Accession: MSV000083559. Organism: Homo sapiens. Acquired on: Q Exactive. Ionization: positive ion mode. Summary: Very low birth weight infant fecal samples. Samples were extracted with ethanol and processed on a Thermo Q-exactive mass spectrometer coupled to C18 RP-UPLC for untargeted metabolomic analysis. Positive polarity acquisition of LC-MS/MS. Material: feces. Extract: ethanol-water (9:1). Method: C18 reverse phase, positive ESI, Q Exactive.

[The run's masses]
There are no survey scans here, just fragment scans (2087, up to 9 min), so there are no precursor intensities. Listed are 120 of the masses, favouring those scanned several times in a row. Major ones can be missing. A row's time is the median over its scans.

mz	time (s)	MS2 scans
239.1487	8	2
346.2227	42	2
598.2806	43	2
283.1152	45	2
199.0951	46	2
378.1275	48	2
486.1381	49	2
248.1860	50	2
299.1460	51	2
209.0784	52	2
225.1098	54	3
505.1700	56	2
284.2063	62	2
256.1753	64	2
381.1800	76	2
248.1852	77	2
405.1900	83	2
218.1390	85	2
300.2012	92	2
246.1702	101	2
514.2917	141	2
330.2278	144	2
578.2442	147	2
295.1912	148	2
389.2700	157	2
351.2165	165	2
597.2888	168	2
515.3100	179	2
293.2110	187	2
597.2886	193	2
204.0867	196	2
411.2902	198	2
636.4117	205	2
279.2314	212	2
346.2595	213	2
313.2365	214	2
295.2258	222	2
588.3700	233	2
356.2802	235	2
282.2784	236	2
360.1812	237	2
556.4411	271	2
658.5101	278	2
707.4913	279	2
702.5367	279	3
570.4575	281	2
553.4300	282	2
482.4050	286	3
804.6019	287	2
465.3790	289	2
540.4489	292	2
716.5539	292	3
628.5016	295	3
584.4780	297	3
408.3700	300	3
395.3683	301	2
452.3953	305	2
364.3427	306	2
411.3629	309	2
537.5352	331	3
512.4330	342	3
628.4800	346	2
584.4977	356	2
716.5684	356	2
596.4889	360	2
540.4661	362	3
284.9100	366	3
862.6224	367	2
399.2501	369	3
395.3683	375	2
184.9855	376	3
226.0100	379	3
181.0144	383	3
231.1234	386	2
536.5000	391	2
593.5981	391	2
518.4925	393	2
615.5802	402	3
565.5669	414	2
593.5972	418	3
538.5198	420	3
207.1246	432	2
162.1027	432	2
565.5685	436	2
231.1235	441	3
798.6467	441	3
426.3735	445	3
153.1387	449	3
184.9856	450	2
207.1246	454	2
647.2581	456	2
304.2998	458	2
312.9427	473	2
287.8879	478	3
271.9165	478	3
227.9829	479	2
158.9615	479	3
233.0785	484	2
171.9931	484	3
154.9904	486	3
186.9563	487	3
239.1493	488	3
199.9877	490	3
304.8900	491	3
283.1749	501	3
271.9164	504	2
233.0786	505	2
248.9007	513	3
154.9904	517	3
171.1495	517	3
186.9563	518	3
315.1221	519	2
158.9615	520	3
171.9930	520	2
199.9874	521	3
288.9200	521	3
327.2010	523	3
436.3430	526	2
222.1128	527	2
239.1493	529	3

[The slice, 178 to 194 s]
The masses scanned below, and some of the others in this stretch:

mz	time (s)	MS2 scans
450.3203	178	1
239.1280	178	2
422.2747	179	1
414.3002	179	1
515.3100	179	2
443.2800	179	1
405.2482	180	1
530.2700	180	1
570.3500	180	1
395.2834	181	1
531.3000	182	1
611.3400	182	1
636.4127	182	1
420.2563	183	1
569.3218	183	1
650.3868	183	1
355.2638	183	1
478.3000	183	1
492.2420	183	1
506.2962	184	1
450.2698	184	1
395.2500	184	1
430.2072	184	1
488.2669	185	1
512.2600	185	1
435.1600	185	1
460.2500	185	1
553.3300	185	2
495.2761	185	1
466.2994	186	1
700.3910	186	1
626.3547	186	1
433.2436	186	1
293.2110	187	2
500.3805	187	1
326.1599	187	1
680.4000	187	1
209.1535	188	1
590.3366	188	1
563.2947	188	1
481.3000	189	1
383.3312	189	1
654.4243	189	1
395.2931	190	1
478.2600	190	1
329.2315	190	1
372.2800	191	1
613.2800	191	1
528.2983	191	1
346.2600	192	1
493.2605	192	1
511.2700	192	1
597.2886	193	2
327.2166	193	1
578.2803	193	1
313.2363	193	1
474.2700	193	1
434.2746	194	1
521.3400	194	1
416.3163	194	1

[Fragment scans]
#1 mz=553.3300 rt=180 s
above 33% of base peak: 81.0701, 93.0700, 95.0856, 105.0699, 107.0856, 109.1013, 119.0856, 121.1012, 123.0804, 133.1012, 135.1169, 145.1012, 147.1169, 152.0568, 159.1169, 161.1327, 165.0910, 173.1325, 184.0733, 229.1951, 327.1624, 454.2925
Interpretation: Small ions: 173.1325 C13H17+, 161.1327 C12H17+, 159.1169 C12H15+, 147.1169 C11H15+, 145.1012 C11H13+, 135.1169 C10H15+, 133.1012 C10H13+, 119.0856 C9H11+, 109.1013 C8H13+, 107.0856 C8H11+, 105.0699 C8H9+, 95.0856 C7H11+, 93.0700 C7H9+, 81.0701 C6H9+.

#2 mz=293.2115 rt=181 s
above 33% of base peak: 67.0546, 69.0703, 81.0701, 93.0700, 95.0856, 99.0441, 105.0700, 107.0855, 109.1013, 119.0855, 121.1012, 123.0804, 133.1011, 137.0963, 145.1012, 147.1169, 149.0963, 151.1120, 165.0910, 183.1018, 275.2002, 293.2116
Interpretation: Ion formula C18H29O3+; adduct and structure open. Confidence 1.00.
Peaks:
- 293.2116: precursor
- 275.2002: C18H27O2+ (H2O lost)
- 183.1018: C10H15O3+ (C8H14 lost)
- 165.0910: C10H13O2+ (C8H16O lost)
- 151.1120: C10H15O+ (C8H14O2 lost)
- 149.0963: C10H13O+ (C8H16O2 lost)
- 147.1169: C11H15+ (C7H14O3 lost)
- 145.1012: C11H13+ (C7H16O3 lost)
- 137.0963: C9H13O+ (C9H16O2 lost)
- 133.1011: C10H13+ (C8H16O3 lost)
- 123.0804: C8H11O+ (C10H18O2 lost)
- 119.0855: C9H11+ (C9H18O3 lost)
- 109.1013: C8H13+ (C10H16O3 lost)
- 107.0855: C8H11+ (C10H18O3 lost)
- 105.0700: C8H9+ (C10H20O3 lost)
- 99.0441: C5H7O2+ (C13H22O lost)
- 95.0856: C7H11+ (C11H18O3 lost)
- 93.0700: C7H9+
- 81.0701: C6H9+
- 69.0703: C5H9+
- 67.0546: C5H7+

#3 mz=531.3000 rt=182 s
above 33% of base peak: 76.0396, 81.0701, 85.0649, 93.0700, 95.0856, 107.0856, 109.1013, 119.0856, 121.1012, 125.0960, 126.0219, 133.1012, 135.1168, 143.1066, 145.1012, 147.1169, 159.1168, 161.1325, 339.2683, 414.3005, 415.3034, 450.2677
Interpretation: Small ions: 161.1325 C12H17+, 159.1168 C12H15+, 147.1169 C11H15+, 145.1012 C11H13+, 135.1168 C10H15+, 133.1012 C10H13+, 119.0856 C9H11+, 109.1013 C8H13+, 107.0856 C8H11+, 95.0856 C7H11+, 93.0700 C7H9+, 81.0701 C6H9+, 76.0396 C2H6NO2+.

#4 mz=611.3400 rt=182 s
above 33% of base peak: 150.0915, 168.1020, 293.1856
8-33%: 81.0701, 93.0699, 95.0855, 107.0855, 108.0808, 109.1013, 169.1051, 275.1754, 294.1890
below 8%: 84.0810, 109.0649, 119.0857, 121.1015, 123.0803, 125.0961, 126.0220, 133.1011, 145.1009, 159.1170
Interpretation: Small ions: 159.1170 C12H15+, 145.1009 C11H13+, 133.1011 C10H13+, 119.0857 C9H11+, 109.1013 C8H13+, 108.0808 C7H10N+, 107.0855 C8H11+, 95.0855 C7H11+, 93.0699 C7H9+, 84.0810 C5H10N+, 81.0701 C6H9+.

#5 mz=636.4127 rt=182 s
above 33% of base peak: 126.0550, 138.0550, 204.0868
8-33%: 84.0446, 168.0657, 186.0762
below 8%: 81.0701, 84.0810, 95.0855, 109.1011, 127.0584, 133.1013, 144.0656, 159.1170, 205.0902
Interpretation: Small ions: 159.1170 C12H15+, 144.0656 C6H10NO3+, 84.0446 C4H6NO+.

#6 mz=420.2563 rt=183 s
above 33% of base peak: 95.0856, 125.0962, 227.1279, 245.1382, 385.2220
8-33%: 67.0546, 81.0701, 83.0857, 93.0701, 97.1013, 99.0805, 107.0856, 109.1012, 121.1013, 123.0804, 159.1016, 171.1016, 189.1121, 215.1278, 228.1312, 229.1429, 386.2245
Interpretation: Best ion formula, uncertain: C20H38NO8+.
Peaks:
- 385.2220: C20H33O7+ (H2O + NH3 lost)
- 245.1382: C12H21O5+ (C8H17NO3 lost)
- 229.1429: C12H21O4+ (C8H17NO4 lost)
- 227.1279: C12H19O4+ (C8H19NO4 lost)
- 215.1278: C11H19O4+
- 189.1121: C9H17O4+
- 171.1016: C9H15O3+
- 159.1016: C8H15O3+
- 125.0962: C8H13O+
- 123.0804: C8H11O+
- 109.1012: C8H13+
- 107.0856: C8H11+
- 99.0805: C6H11O+
- 97.1013: C7H13+
- 95.0856: C7H11+
- 93.0701: C7H9+
- 83.0857: C6H11+
- 81.0701: C6H9+
- 67.0546: C5H7+

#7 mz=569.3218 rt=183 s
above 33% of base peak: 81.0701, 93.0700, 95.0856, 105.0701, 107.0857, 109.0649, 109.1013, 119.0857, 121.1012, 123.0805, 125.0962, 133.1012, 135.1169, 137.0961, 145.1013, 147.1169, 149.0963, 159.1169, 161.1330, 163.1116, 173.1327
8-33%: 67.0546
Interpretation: Small ions: 173.1327 C13H17+, 161.1330 C12H17+, 159.1169 C12H15+, 147.1169 C11H15+, 145.1013 C11H13+, 135.1169 C10H15+, 133.1012 C10H13+, 119.0857 C9H11+, 109.1013 C8H13+, 107.0857 C8H11+, 105.0701 C8H9+, 95.0856 C7H11+, 93.0700 C7H9+, 81.0701 C6H9+, 67.0546 C5H7+. Formula candidates: C32H45N2O7+ 0.14.

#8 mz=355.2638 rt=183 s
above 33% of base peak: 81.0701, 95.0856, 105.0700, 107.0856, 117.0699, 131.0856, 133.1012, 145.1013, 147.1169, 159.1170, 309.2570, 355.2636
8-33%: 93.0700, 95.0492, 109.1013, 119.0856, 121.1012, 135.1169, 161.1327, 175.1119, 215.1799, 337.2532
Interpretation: Ion formula C24H35O2+; adduct and structure open. Confidence 0.99. Class: Steroids and steroid derivatives.
Peaks:
- 355.2636: precursor
- 337.2532: C24H33O+ (H2O lost)
- 309.2570: C23H33+ (CH2O2 lost)
- 215.1799: C16H23+ (C8H12O2 lost)
- 175.1119: C12H15O+ (C12H20O lost)
- 161.1327: C12H17+ (C12H18O2 lost)
- 159.1170: C12H15+ (C12H20O2 lost)
- 147.1169: C11H15+
- 145.1013: C11H13+
- 135.1169: C10H15+
- 133.1012: C10H13+
- 131.0856: C10H11+
- 119.0856: C9H11+
- 117.0699: C9H9+
- 109.1013: C8H13+
- 107.0856: C8H11+
- 105.0700: C8H9+
- 95.0856: C7H11+
- 95.0492: C6H7O+
- 93.0700: C7H9+
- 81.0701: C6H9+

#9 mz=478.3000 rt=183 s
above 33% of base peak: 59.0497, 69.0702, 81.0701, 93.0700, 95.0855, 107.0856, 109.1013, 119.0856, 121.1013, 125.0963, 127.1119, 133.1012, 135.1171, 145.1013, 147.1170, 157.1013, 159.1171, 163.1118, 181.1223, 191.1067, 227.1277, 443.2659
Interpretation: C23H44NO9+; most likely C23H40O9 as [M+NH4]+. No structure assigned. This scan alone may not settle the call. Confidence 0.80.
Peaks:
- 443.2659: C23H39O8+ (H2O + NH3 lost)
- 227.1277: C12H19O4+
- 191.1067: C12H15O2+
- 181.1223: C11H17O2+
- 163.1118: C11H15O+
- 159.1171: C12H15+
- 157.1013: C12H13+
- 147.1170: C11H15+
- 145.1013: C11H13+
- 135.1171: C10H15+
- 133.1012: C10H13+
- 127.1119: C8H15O+
- 125.0963: C8H13O+
- 119.0856: C9H11+
- 109.1013: C8H13+
- 107.0856: C8H11+
- 95.0855: C7H11+
- 93.0700: C7H9+
- 81.0701: C6H9+
- 69.0702: C5H9+
- 59.0497: C3H7O+

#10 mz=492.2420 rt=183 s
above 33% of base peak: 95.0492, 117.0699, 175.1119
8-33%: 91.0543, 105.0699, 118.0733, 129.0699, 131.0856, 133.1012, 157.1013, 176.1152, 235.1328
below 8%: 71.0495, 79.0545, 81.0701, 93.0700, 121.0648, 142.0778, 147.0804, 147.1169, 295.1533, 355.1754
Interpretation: C22H38NO11+; most likely C22H34O11 as [M+NH4]+. No structure assigned. Confidence 0.88.
Peaks:
- 355.1754: C18H27O7+ (C4H11NO4 lost)
- 295.1533: C16H23O5+ (C6H15NO6 lost)
- 235.1328: C14H19O3+
- 175.1119: C12H15O+
- 157.1013: C12H13+
- 147.1169: C11H15+
- 147.0804: C10H11O+
- 133.1012: C10H13+
- 131.0856: C10H11+
- 129.0699: C10H9+
- 121.0648: C8H9O+
- 117.0699: C9H9+
- 105.0699: C8H9+
- 95.0492: C6H7O+
- 93.0700: C7H9+
- 91.0543: C7H7+
- 81.0701: C6H9+
- 79.0545: C6H7+
- 71.0495: C4H7O+

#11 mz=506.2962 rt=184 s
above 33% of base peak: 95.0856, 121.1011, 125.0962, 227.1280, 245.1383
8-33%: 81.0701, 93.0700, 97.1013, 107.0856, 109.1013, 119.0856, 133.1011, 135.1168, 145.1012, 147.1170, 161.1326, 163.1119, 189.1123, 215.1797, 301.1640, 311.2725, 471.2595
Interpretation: Best ion formula, uncertain: C24H44NO10+. This scan alone may not settle the call. Confidence 0.82.
Peaks:
- 471.2595: C24H39O9+ (H2O + NH3 lost)
- 311.2725: C23H35+
- 301.1640: C15H25O6+
- 245.1383: C12H21O5+
- 227.1280: C12H19O4+
- 215.1797: C16H23+
- 189.1123: C9H17O4+
- 163.1119: C11H15O+
- 161.1326: C12H17+
- 147.1170: C11H15+
- 145.1012: C11H13+
- 135.1168: C10H15+
- 133.1011: C10H13+
- 125.0962: C8H13O+
- 119.0856: C9H11+
- 109.1013: C8H13+
- 107.0856: C8H11+
- 97.1013: C7H13+
- 95.0856: C7H11+
- 93.0700: C7H9+
- 81.0701: C6H9+

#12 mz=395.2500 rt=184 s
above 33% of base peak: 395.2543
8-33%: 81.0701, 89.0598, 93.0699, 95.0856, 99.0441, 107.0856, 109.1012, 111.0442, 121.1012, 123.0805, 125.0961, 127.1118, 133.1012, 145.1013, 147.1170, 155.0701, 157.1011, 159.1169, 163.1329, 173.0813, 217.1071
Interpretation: Small ions: 163.1329 C8H19O3+, 159.1169 C12H15+, 157.1011 C12H13+, 147.1170 C11H15+, 145.1013 C11H13+, 133.1012 C10H13+, 109.1012 C8H13+, 107.0856 C8H11+, 95.0856 C7H11+, 93.0699 C7H9+, 89.0598 C4H9O2+, 81.0701 C6H9+.

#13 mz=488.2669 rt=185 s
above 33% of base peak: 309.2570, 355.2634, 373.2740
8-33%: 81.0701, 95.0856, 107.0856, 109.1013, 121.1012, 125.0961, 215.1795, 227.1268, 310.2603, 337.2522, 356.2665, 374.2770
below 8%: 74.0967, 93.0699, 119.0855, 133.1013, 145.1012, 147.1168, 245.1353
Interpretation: C24H42NO7S+; most likely C24H38O7S as [M+NH4]+. No structure assigned.

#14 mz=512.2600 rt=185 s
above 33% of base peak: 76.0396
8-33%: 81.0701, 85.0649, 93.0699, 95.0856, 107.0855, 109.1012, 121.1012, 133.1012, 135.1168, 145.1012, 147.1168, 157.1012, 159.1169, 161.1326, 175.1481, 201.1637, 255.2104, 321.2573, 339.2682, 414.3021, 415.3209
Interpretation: Small ions: 161.1326 C12H17+, 159.1169 C12H15+, 157.1012 C12H13+, 147.1168 C11H15+, 145.1012 C11H13+, 135.1168 C10H15+, 133.1012 C10H13+, 109.1012 C8H13+, 107.0855 C8H11+, 95.0856 C7H11+, 93.0699 C7H9+, 81.0701 C6H9+, 76.0396 C2H6NO2+.

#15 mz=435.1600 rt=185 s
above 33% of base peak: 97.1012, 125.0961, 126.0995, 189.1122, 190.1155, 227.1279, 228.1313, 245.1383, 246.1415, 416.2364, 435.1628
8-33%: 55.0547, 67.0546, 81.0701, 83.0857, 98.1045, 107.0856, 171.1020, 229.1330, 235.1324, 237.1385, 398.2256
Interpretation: Small ions: 171.1020 C9H15O3+, 107.0856 C8H11+, 97.1012 C7H13+, 83.0857 C6H11+, 81.0701 C6H9+, 67.0546 C5H7+, 55.0547 C4H7+.

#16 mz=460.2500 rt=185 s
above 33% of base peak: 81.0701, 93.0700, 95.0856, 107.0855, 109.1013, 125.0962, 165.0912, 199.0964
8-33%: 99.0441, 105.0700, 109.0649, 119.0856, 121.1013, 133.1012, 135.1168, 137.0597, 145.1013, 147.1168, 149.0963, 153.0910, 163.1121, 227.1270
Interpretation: Small ions: 163.1121 C11H15O+, 147.1168 C11H15+, 145.1013 C11H13+, 135.1168 C10H15+, 133.1012 C10H13+, 119.0856 C9H11+, 109.1013 C8H13+, 107.0855 C8H11+, 105.0700 C8H9+, 95.0856 C7H11+, 93.0700 C7H9+, 81.0701 C6H9+. Formula candidates: C29H34NO4+ 0.23.

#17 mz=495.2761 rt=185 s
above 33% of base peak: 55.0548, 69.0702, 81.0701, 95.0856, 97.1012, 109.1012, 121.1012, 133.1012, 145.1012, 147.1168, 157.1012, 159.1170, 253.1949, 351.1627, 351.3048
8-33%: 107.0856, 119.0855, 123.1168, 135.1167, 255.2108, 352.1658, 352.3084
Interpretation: Small ions: 159.1170 C12H15+, 157.1012 C12H13+, 147.1168 C11H15+, 145.1012 C11H13+, 135.1167 C10H15+, 133.1012 C10H13+, 123.1168 C9H15+, 119.0855 C9H11+, 109.1012 C8H13+, 107.0856 C8H11+, 97.1012 C7H13+, 95.0856 C7H11+, 81.0701 C6H9+, 69.0702 C5H9+, 55.0548 C4H7+. Formula candidates: C27H43O6S+ 0.46.

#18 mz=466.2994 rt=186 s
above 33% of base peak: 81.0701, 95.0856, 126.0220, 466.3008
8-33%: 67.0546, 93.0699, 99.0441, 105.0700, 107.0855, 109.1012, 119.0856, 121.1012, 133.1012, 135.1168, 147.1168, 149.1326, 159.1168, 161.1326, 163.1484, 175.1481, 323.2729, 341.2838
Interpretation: [M+H-H2O]+ of C26H45NO5S; probably Taurolithocholic acid, CC(CCC(=O)NCCS(=O)(=O)O)C1CCC2C3CCC4CC(O)CCC4(C)C3CCC12C or a near isomer. This scan alone may not settle the call. Confidence 0.86.
Peaks:
- 466.3008: precursor
- 341.2838: C24H37O+ (C2H7NO3S lost)
- 323.2729: C24H35+
- 175.1481: C13H19+
- 163.1484: C12H19+
- 161.1326: C12H17+
- 159.1168: C12H15+
- 149.1326: C11H17+
- 147.1168: C11H15+
- 135.1168: C10H15+
- 133.1012: C10H13+
- 126.0220: C2H8NO3S+
- 119.0856: C9H11+
- 109.1012: C8H13+
- 107.0855: C8H11+
- 105.0700: C8H9+
- 99.0441: C5H7O2+
- 95.0856: C7H11+
- 93.0699: C7H9+
- 81.0701: C6H9+
- 67.0546: C5H7+
Ranked candidates for C26H45NO5S [M+H-H2O]+:
- Taurolithocholic acid, CC(CCC(=O)NCCS(=O)(=O)O)C1CCC2C3CCC4CC(O)CCC4(C)C3CCC12C (0.15)
- CC(CCC(=O)NCCS(=O)(=O)O)C1CCC2C3CCC4CC(O)CCC4(C)C3CC(C)C12 (0.04)
- CC1CCC2(C)C(C1)CC(O)C1C3CCC(C(C)CCC(=O)NCCS(=O)(=O)O)C3CCC12 (0.04)
- something else (0.77)

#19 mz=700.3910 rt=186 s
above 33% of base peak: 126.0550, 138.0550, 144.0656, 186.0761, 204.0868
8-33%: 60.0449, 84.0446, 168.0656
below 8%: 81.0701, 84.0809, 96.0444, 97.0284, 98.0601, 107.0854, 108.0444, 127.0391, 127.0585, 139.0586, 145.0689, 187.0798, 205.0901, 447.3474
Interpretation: Best ion formula, uncertain: C35H58NO13+. Confidence 0.66.
Peaks:
- 204.0868: C8H14NO5+
- 186.0761: C8H12NO4+
- 168.0656: C8H10NO3+
- 144.0656: C6H10NO3+
- 138.0550: C7H8NO2+
- 127.0391: C6H7O3+
- 126.0550: C6H8NO2+
- 98.0601: C5H8NO+
- 96.0444: C5H6NO+
- 84.0446: C4H6NO+
- 60.0449: C2H6NO+

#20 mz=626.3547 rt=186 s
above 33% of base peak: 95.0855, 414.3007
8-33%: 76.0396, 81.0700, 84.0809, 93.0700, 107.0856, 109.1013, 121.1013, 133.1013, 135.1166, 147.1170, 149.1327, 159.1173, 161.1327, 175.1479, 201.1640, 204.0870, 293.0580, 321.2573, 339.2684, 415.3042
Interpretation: C32H52NO11+; most likely C32H51NO11 as [M+H]+. No structure assigned. Confidence 0.78.
Peaks:
- 414.3007: C26H40NO3+
- 339.2684: C24H35O+
- 321.2573: C24H33+
- 204.0870: C8H14NO5+
- 201.1640: C15H21+
- 175.1479: C13H19+
- 161.1327: C12H17+
- 159.1173: C12H15+
- 149.1327: C11H17+
- 147.1170: C11H15+
- 135.1166: C10H15+
- 133.1013: C10H13+
- 109.1013: C8H13+
- 107.0856: C8H11+
- 95.0855: C7H11+
- 93.0700: C7H9+
- 84.0809: C5H10N+
- 81.0700: C6H9+
- 76.0396: C2H6NO2+
Ranked candidates for C32H51NO11 [M+H]+:
- Glycochenodeoxycholic acid 3-glucuronide, CC(CCC(=O)NCC(=O)O)C1CCC2C3C(O)CC4CC(OC5OC(C(=O)O)C(O)C(O)C5O)CCC4(C)C3CCC12C (0.15)
- CC(CCC(=O)NCC(=O)O)C1CCC2C3CCC4CC(OC5OC(C(=O)O)C(O)C(O)C5O)CCC4(C)C3CC(O)C12C (in silico) (0.09)
- something else (0.76)

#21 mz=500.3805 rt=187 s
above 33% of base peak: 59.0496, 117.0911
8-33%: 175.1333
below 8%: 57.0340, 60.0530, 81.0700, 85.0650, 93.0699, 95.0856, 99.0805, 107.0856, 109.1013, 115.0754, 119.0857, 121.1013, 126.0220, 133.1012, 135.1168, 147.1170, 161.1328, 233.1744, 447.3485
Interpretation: [M+NH4]+ of C24H50O9; best candidate, uncertain: PPG (8), CC(O)COC(C)COC(C)COC(C)COC(C)COC(C)COC(C)COC(C)CO. Confidence 0.69.
Peaks:
- 233.1744: C12H25O4+
- 175.1333: C9H19O3+
- 133.1012: C10H13+
- 117.0911: C6H13O2+
- 109.1013: C8H13+
- 95.0856: C7H11+
- 81.0700: C6H9+
- 59.0496: C3H7O+
- 57.0340: C3H5O+
Ranked candidates for C24H50O9 [M+NH4]+:
- PPG (8), CC(O)COC(C)COC(C)COC(C)COC(C)COC(C)COC(C)COC(C)CO (0.69)
- CC(O)COC(C)COC(C)COC(C)COCC(C)OCC(C)OCC(C)OCC(C)O (0.06)
- something else (0.25)

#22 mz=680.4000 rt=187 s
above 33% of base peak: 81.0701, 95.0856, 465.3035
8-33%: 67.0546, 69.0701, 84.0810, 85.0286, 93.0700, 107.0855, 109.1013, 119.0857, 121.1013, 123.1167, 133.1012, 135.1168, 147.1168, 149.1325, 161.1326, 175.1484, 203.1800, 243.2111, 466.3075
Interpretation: Best ion formula, uncertain: C36H58NO11+. Confidence 0.64.
Peaks:
- 465.3035: C23H45O9+
- 243.2111: C18H27+
- 203.1800: C15H23+
- 175.1484: C13H19+
- 161.1326: C12H17+
- 149.1325: C11H17+
- 147.1168: C11H15+
- 135.1168: C10H15+
- 133.1012: C10H13+
- 123.1167: C9H15+
- 119.0857: C9H11+
- 109.1013: C8H13+
- 107.0855: C8H11+
- 95.0856: C7H11+
- 93.0700: C7H9+
- 85.0286: C4H5O2+
- 81.0701: C6H9+
- 69.0701: C5H9+
- 67.0546: C5H7+

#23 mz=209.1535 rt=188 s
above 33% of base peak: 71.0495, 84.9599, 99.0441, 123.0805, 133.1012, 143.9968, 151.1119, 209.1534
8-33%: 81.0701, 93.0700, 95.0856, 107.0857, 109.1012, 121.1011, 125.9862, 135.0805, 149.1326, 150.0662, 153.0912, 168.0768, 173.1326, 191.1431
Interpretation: C13H21O2+; most likely C13H20O2 as [M+H]+. No structure assigned. Confidence 0.77.
Peaks:
- 209.1534: precursor
- 191.1431: C13H19O+ (H2O lost)
- 173.1326: C13H17+ (2 H2O lost)
- 153.0912: C9H13O2+ (C4H8 lost)
- 151.1119: C10H15O+ (C3H6O lost)
- 149.1326: C11H17+ (C2H4O2 lost)
- 135.0805: C9H11O+ (C4H10O lost)
- 133.1012: C10H13+ (C3H8O2 lost)
- 123.0805: C8H11O+ (C5H10O lost)
- 109.1012: C8H13+ (C5H8O2 lost)
- 107.0857: C8H11+ (C5H10O2 lost)
- 99.0441: C5H7O2+ (C8H14 lost)
- 95.0856: C7H11+ (C6H10O2 lost)
- 93.0700: C7H9+ (C6H12O2 lost)
- 81.0701: C6H9+ (C7H12O2 lost)
- 71.0495: C4H7O+ (C9H14O lost)
Ranked candidates for C13H20O2 [M+H]+:
- CC(=O)C=CC12OC1(C)CCCC2(C)C (0.11)
- 3,5,5-trimethyl-4-(3-oxobutyl)cyclohex-2-en-1-one, CC(=O)CCC1C(C)=CC(=O)CC1(C)C (0.09)
- something else (0.80)

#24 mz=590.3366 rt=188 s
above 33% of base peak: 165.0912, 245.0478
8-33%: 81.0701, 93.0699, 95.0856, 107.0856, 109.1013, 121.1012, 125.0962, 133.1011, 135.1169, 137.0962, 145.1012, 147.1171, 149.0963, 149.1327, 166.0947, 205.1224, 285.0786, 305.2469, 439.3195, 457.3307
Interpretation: Small ions: 149.1327 C11H17+, 147.1171 C11H15+, 145.1012 C11H13+, 135.1169 C10H15+, 133.1011 C10H13+, 109.1013 C8H13+, 107.0856 C8H11+, 95.0856 C7H11+, 93.0699 C7H9+, 81.0701 C6H9+.

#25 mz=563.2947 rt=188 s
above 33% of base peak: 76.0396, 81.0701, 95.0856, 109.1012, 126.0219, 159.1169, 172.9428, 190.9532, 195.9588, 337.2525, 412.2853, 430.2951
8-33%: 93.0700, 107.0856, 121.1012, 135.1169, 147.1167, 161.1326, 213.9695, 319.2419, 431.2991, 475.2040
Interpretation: Small ions: 161.1326 C12H17+, 159.1169 C12H15+, 147.1167 C11H15+, 135.1169 C10H15+, 109.1012 C8H13+, 107.0856 C8H11+, 95.0856 C7H11+, 93.0700 C7H9+, 81.0701 C6H9+, 76.0396 C2H6NO2+.

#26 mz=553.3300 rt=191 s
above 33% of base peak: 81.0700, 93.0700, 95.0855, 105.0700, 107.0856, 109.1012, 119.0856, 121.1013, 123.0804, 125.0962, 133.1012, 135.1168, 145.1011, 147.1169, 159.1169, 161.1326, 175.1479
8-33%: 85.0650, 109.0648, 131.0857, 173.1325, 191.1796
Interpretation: Best ion formula, uncertain: C29H49N2O6S+. This scan alone may not settle the call. Confidence 0.62.
Peaks:
- 191.1796: C14H23+
- 175.1479: C13H19+
- 173.1325: C13H17+
- 161.1326: C12H17+
- 159.1169: C12H15+
- 147.1169: C11H15+
- 145.1011: C11H13+
- 135.1168: C10H15+
- 133.1012: C10H13+
- 131.0857: C10H11+
- 125.0962: C8H13O+
- 123.0804: C8H11O+
- 119.0856: C9H11+
- 109.1012: C8H13+
- 109.0648: C7H9O+
- 107.0856: C8H11+
- 105.0700: C8H9+
- 95.0855: C7H11+
- 93.0700: C7H9+
- 85.0650: C5H9O+
- 81.0700: C6H9+

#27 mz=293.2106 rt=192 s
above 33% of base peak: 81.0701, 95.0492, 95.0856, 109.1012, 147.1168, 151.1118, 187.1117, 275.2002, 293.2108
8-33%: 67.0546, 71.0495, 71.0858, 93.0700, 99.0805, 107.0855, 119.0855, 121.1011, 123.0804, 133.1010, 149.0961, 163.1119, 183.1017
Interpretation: Ion formula C18H29O3+; adduct and structure open. Confidence 1.00.
Peaks:
- 293.2108: precursor
- 275.2002: C18H27O2+ (H2O lost)
- 183.1017: C10H15O3+ (C8H14 lost)
- 163.1119: C11H15O+ (C7H14O2 lost)
- 151.1118: C10H15O+ (C8H14O2 lost)
- 149.0961: C10H13O+ (C8H16O2 lost)
- 147.1168: C11H15+ (C7H14O3 lost)
- 133.1010: C10H13+ (C8H16O3 lost)
- 123.0804: C8H11O+ (C10H18O2 lost)
- 119.0855: C9H11+ (C9H18O3 lost)
- 109.1012: C8H13+ (C10H16O3 lost)
- 107.0855: C8H11+ (C10H18O3 lost)
- 99.0805: C6H11O+ (C12H18O2 lost)
- 95.0856: C7H11+ (C11H18O3 lost)
- 95.0492: C6H7O+ (C12H22O2 lost)
- 93.0700: C7H9+
- 81.0701: C6H9+
- 71.0858: C5H11+
- 71.0495: C4H7O+
- 67.0546: C5H7+

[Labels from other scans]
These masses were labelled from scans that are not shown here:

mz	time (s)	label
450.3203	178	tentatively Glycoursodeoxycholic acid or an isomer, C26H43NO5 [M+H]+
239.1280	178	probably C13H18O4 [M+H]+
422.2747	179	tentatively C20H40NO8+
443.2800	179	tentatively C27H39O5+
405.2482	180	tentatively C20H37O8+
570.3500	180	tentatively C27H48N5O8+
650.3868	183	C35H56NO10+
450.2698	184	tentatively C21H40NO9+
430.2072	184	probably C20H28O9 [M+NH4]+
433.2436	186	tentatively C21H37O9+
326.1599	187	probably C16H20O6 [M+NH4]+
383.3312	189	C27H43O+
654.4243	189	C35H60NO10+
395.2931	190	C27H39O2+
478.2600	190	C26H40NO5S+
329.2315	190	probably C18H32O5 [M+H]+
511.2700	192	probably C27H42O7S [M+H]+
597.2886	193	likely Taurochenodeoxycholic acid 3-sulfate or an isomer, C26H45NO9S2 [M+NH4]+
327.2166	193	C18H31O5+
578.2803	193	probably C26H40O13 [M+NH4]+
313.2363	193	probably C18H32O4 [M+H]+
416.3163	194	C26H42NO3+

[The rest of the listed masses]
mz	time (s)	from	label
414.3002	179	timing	probably [M+H-2H2O]+ of the molecule that gives 450.3203 (tentatively Glycoursodeoxycholic acid or an isomer)
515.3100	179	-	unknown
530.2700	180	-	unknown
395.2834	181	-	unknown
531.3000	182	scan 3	unknown
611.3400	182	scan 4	unknown
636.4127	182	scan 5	unknown
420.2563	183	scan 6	tentatively C20H38NO8+
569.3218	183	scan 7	unknown
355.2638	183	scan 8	C24H35O2+
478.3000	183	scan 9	probably C23H40O9 [M+NH4]+
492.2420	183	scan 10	probably C22H34O11 [M+NH4]+
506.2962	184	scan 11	tentatively C24H44NO10+
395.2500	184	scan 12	unknown
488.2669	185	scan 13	probably C24H38O7S [M+NH4]+
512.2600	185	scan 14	unknown
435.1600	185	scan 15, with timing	probably [M+Na]+ of the molecule that gives 430.2072 (C20H28O9)
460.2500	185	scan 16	unknown
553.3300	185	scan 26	tentatively C29H49N2O6S+
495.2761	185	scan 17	unknown
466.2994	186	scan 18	likely Taurolithocholic acid or an isomer, C26H45NO5S [M+H-H2O]+
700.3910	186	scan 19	tentatively C35H58NO13+
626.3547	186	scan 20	probably C32H51NO11 [M+H]+
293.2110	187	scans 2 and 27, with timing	probably [M+H-2H2O]+ of the molecule that gives 329.2315 (C18H32O5)
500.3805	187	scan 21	tentatively PPG (8), C24H50O9 [M+NH4]+, usually a lab contaminant
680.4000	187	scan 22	tentatively C36H58NO11+
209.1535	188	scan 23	probably C13H20O2 [M+H]+
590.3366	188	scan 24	unknown
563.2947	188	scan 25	unknown
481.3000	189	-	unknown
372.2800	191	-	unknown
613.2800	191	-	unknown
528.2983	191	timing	probably [M+NH4]+ of the molecule that gives 511.2700 (C27H42O7S)
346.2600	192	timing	probably [M+NH4]+ of the molecule that gives 329.2315 (C18H32O5)
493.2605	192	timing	probably [M+H-H2O]+ of the molecule that gives 511.2700 (C27H42O7S)
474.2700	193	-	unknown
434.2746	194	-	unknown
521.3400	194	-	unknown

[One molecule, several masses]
- At 178 s, 2 masses probably come from one molecule, tentatively Glycoursodeoxycholic acid or an isomer (C26H43NO5): 450.3203 [M+H]+ and 414.3002 [M+H-2H2O]+.
- At 184 s, 2 masses probably come from one molecule, C20H28O9: 430.2072 [M+NH4]+ and 435.1600 [M+Na]+.
- At 190 s, 3 masses probably come from one molecule, C18H32O5: 329.2315 [M+H]+, 346.2600 [M+NH4]+ and 293.2110 [M+H-2H2O]+.
- At 192 s, 3 masses probably come from one molecule, C27H42O7S: 511.2700 [M+H]+, 528.2983 [M+NH4]+ and 493.2605 [M+H-H2O]+.